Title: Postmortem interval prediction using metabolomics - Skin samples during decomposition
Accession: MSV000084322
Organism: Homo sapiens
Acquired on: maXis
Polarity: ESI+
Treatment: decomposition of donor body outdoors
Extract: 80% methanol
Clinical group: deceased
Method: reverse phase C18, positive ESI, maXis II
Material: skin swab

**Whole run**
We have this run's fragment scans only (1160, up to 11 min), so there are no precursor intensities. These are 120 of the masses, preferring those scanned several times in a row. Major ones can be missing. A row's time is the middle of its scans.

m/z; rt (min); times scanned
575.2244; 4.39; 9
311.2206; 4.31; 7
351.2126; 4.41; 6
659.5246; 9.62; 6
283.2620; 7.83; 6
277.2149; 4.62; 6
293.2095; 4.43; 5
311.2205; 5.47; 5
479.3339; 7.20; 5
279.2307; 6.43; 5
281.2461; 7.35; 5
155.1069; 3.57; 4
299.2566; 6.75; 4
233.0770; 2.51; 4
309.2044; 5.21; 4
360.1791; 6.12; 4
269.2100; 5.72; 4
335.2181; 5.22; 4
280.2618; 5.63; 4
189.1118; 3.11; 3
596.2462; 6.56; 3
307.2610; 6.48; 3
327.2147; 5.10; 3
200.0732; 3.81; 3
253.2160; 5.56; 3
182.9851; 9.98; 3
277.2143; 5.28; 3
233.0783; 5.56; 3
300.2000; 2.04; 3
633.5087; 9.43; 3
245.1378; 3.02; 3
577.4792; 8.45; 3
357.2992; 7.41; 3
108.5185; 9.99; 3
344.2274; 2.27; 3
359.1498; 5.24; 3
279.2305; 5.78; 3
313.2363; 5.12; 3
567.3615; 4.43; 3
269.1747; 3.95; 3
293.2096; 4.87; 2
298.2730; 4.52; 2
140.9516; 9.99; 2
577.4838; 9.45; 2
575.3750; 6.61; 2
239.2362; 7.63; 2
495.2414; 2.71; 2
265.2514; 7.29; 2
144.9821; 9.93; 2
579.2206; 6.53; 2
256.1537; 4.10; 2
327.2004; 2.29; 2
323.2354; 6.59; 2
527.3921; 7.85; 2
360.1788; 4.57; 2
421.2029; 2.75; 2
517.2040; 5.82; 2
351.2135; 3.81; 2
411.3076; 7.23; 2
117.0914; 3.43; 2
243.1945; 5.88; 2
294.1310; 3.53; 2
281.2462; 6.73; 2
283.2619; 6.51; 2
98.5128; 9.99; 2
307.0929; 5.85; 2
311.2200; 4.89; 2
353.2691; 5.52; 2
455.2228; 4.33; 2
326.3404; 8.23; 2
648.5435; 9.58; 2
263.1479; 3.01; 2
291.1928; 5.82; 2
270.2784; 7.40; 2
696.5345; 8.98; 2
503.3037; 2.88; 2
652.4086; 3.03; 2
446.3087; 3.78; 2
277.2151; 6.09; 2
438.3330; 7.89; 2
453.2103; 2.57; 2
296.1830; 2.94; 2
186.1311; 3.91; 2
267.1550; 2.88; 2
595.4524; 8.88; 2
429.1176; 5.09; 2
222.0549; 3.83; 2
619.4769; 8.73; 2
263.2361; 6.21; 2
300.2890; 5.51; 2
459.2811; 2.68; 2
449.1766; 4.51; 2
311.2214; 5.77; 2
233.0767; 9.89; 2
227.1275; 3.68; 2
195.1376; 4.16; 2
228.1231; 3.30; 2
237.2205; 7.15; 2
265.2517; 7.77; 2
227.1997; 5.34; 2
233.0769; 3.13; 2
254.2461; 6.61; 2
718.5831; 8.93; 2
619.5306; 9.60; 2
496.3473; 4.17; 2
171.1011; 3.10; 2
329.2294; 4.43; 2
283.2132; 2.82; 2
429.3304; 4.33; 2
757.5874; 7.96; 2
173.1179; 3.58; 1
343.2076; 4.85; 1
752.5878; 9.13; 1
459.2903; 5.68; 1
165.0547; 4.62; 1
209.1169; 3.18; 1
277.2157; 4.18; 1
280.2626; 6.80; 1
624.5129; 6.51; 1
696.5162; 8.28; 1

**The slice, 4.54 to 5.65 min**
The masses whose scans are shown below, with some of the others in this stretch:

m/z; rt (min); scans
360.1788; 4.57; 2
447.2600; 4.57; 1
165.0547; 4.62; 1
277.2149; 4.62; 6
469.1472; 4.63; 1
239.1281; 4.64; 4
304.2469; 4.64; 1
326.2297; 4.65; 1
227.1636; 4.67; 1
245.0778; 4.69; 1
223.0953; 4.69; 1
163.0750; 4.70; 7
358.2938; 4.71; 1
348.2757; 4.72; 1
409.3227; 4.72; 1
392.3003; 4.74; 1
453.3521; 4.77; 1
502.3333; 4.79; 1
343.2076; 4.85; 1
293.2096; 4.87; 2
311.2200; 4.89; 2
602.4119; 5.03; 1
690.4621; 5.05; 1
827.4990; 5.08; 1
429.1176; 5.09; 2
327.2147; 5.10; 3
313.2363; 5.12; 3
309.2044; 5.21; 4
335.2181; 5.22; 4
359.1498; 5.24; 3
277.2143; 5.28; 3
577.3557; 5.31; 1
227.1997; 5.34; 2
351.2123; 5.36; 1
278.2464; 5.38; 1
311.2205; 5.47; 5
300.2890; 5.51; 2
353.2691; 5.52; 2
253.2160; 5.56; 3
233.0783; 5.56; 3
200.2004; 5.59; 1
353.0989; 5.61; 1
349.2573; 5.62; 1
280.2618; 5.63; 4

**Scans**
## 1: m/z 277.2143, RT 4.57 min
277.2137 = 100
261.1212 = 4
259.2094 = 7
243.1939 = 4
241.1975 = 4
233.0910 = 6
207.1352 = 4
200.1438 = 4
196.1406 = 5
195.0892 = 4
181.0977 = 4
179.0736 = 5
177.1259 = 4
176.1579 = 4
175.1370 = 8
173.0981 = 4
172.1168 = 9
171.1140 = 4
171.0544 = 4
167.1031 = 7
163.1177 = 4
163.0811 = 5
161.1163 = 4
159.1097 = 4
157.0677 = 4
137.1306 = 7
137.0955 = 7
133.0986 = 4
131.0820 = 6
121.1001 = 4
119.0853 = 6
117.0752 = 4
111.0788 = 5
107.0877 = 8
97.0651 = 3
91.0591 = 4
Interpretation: Tentative composition C18H29O2+.

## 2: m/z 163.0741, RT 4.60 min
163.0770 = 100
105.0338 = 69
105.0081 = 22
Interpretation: Ion C10H11O2+, likely [M+H]+ of C10H10O2; structure open. A better scan would help confirm this.
Possible structures for C10H10O2 [M+H]+ (probability): Allyl benzoate, C=CCOC(=O)c1ccccc1, p=28%; Benzoylacetone, CC(=O)CC(=O)c1ccccc1, p=7%; 1-(7-methoxycyclohepta-1,3,4,6-tetraen-1-yl)ethanone, COC1=CC=C=CC=C1C(C)=O, p=4%; none of these, p=61%

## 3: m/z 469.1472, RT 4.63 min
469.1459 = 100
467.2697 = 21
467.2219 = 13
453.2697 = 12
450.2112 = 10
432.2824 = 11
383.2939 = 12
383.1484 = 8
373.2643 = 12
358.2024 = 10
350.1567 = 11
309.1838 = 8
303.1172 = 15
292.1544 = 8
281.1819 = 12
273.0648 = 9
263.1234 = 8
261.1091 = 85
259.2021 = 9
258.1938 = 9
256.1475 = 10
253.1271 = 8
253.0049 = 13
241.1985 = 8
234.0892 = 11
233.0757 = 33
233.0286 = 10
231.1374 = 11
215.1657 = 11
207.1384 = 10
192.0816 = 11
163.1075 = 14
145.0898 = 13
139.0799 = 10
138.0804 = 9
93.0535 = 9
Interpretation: Composition C23H26NaO9+; not identified further. Another ion of the same compound would help confirm this.

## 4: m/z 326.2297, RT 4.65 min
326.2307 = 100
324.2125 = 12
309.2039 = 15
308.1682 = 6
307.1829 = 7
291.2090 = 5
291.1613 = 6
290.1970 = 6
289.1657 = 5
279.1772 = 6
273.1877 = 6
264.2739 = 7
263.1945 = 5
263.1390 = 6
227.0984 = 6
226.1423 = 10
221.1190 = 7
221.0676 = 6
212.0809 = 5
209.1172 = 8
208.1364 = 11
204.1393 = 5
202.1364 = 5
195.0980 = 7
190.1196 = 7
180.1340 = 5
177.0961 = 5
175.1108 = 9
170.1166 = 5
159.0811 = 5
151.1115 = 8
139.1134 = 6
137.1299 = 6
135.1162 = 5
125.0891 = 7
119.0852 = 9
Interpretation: Tentative composition C18H32NO4+. The call may need more than this one scan.

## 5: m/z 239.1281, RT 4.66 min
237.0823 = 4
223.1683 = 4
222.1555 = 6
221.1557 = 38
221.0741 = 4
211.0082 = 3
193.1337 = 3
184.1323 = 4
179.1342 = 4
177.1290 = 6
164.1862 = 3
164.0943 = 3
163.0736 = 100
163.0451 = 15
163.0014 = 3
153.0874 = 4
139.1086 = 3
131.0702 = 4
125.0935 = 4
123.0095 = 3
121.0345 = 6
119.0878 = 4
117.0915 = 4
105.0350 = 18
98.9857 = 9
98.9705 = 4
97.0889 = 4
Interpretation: Ion C13H19O4+, likely [M+H]+ of C13H18O4; structure open. A better scan would help confirm this.
Possible structures for C13H18O4 [M+H]+ (probability): 1-(2-hydroxypropoxy)propan-2-yl benzoate, CC(O)COCC(C)OC(=O)c1ccccc1, p=30%; 1-(1-hydroxypropan-2-yloxy)propan-2-yl benzoate, CC(CO)OCC(C)OC(=O)c1ccccc1, p=7%; none of these, p=63%

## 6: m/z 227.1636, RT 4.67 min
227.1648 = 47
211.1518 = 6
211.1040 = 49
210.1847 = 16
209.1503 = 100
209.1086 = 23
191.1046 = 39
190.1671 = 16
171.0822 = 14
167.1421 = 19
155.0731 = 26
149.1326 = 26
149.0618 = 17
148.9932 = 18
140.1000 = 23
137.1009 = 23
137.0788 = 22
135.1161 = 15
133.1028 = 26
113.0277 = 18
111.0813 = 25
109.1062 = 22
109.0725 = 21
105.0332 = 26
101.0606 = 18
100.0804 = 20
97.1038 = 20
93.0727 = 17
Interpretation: Tentative composition C13H23O3+. Much of the strong signal is not assigned to this ion.

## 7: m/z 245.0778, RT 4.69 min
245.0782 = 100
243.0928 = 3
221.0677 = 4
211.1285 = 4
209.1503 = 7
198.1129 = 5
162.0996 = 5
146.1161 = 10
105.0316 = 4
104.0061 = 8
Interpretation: Tentative composition C12H14NaO4+. Another ion of the same compound would help confirm this.

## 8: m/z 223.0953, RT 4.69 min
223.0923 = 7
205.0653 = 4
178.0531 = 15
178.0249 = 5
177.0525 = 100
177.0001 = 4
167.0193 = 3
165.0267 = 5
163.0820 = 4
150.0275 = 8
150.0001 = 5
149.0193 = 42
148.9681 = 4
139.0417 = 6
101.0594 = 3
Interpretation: Composition C12H15O4+; not identified further. A better scan would help confirm this. Much of the strong signal is not assigned to this ion.

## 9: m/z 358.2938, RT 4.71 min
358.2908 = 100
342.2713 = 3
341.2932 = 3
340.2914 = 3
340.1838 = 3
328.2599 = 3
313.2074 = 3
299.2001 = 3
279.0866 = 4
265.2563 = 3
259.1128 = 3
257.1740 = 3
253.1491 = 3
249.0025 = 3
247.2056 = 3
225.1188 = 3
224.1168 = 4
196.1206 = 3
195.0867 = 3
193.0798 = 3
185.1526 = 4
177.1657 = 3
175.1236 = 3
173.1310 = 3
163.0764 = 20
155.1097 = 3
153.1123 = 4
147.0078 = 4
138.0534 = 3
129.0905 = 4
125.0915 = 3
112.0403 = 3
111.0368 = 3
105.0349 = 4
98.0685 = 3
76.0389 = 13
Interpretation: Candidate ion formulas, none certain: C20H40NO4+, score 0.63. Low-mass fragments fit 112.0403 C5H6NO2+, 76.0389 C2H6NO2+.

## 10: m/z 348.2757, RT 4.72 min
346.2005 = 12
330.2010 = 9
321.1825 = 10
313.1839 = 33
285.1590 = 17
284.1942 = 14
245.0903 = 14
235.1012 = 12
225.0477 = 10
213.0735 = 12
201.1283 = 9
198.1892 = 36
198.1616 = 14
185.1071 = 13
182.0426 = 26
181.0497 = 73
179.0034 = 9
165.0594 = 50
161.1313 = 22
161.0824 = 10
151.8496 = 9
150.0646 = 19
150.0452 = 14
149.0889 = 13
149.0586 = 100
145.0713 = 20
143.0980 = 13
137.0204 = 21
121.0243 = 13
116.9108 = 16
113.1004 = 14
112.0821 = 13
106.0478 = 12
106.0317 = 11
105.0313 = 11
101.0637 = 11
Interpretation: Composition C18H38NO5+; not identified further. A better scan would help confirm this. Much of the strong signal is not assigned to this ion.

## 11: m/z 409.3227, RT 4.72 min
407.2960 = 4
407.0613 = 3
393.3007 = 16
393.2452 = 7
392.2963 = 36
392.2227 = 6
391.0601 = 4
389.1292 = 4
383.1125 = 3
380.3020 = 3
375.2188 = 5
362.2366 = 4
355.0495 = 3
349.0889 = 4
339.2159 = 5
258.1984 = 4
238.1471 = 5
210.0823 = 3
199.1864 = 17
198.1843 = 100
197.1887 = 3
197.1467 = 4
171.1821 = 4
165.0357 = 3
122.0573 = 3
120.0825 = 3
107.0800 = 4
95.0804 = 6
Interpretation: Candidate ion formulas, none certain: C27H41N2O+, score 0.48. Losses from the precursor: NH3 to 392.2963.

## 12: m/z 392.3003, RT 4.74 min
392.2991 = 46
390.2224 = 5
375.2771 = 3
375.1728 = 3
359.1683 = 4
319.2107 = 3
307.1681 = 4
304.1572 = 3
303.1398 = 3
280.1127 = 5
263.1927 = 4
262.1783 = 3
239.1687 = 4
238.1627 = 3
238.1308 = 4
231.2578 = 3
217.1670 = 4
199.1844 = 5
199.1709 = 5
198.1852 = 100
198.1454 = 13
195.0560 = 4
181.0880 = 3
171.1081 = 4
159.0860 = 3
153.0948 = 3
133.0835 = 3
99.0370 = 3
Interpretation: Ion C20H42NO6+, likely [M+H]+ of C20H41NO6; structure open. A better scan would help confirm this.
Possible structures for C20H41NO6 [M+H]+ (probability): CCCCCCCCCC(=O)NCCOCCOCCOCCOCCO (in silico), p=16%; none of these, p=84%

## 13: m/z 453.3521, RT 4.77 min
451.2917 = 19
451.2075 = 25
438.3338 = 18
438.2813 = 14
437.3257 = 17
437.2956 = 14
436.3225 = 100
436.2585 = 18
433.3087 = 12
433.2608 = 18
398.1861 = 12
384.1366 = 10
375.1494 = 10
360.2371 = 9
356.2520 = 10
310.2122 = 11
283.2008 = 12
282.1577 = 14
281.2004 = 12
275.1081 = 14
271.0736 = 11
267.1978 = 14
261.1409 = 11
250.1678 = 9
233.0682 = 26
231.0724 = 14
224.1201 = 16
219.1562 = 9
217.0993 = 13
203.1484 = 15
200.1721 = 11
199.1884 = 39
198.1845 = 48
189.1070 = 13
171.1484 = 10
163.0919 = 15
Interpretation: Tentative composition C22H49N2O7+. Another ion of the same compound would help confirm this.

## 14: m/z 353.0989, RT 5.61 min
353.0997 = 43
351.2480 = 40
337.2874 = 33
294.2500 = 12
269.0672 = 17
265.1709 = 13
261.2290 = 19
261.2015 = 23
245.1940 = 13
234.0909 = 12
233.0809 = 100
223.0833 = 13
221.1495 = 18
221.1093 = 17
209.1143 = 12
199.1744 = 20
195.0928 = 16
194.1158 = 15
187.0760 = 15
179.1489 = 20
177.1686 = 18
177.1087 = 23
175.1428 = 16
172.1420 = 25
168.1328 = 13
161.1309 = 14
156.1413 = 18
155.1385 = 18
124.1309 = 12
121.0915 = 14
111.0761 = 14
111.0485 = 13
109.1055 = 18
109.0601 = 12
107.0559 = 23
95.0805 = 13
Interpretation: Tentative composition C18H18NaO6+. Much of the strong signal is not assigned to this ion.

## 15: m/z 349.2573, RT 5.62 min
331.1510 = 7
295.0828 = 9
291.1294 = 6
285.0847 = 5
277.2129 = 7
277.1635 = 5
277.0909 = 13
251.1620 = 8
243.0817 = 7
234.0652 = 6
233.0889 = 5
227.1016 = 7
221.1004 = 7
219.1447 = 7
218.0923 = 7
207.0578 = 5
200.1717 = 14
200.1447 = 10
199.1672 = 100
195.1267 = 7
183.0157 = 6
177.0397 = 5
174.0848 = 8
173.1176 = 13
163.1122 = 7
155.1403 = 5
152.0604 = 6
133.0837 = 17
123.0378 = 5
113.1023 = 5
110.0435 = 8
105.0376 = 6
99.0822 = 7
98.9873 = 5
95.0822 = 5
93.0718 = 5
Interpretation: Tentative composition C18H37O6+.
Possible structures for C18H36O6 [M+H]+ (probability): 2-[2-[2-(2-hydroxyethoxy)ethoxy]ethoxy]ethyl decanoate, CCCCCCCCCC(=O)OCCOCCOCCOCCO, p=38%; 12-[2-[2-(2-hydroxyethoxy)ethoxy]ethoxy]dodecanoic acid, O=C(O)CCCCCCCCCCCOCCOCCOCCO, p=7%; none of these, p=55%

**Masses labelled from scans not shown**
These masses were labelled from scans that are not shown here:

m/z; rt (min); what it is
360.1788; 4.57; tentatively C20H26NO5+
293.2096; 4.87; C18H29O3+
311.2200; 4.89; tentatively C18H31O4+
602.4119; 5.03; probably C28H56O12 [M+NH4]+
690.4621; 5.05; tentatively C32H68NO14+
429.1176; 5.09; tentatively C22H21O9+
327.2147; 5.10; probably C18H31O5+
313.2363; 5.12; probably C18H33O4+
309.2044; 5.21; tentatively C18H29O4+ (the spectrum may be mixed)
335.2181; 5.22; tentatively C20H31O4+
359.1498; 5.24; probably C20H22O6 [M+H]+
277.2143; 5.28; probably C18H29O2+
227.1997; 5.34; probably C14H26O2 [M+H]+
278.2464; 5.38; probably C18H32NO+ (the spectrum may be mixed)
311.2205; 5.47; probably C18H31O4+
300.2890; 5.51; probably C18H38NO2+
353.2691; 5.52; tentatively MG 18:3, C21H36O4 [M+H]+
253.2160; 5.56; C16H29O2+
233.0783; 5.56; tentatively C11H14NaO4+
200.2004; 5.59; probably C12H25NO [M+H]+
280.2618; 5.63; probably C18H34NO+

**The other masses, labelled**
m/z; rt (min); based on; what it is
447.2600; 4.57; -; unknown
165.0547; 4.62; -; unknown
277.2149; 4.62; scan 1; tentatively C18H29O2+
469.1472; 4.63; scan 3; probably C23H26NaO9+
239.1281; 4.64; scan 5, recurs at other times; probably C13H18O4 [M+H]+ (perhaps background, or a peak's tail)
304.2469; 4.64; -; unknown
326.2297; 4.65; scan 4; tentatively C18H32NO4+
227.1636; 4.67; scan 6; tentatively C13H23O3+ (the spectrum may be mixed)
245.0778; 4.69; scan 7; tentatively C12H14NaO4+
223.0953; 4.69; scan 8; probably C12H15O4+ (the spectrum may be mixed)
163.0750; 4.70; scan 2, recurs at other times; probably C10H10O2 [M+H]+ (perhaps background, or a peak's tail)
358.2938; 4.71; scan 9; unknown
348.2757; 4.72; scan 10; probably C18H38NO5+ (the spectrum may be mixed)
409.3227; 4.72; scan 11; unknown
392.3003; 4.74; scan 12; probably C20H41NO6 [M+H]+
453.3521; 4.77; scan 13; tentatively C22H49N2O7+
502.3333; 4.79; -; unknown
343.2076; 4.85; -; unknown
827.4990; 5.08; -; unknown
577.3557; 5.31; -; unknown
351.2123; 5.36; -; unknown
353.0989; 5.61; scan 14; tentatively C18H18NaO6+ (the spectrum may be mixed)
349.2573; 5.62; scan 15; tentatively C18H37O6+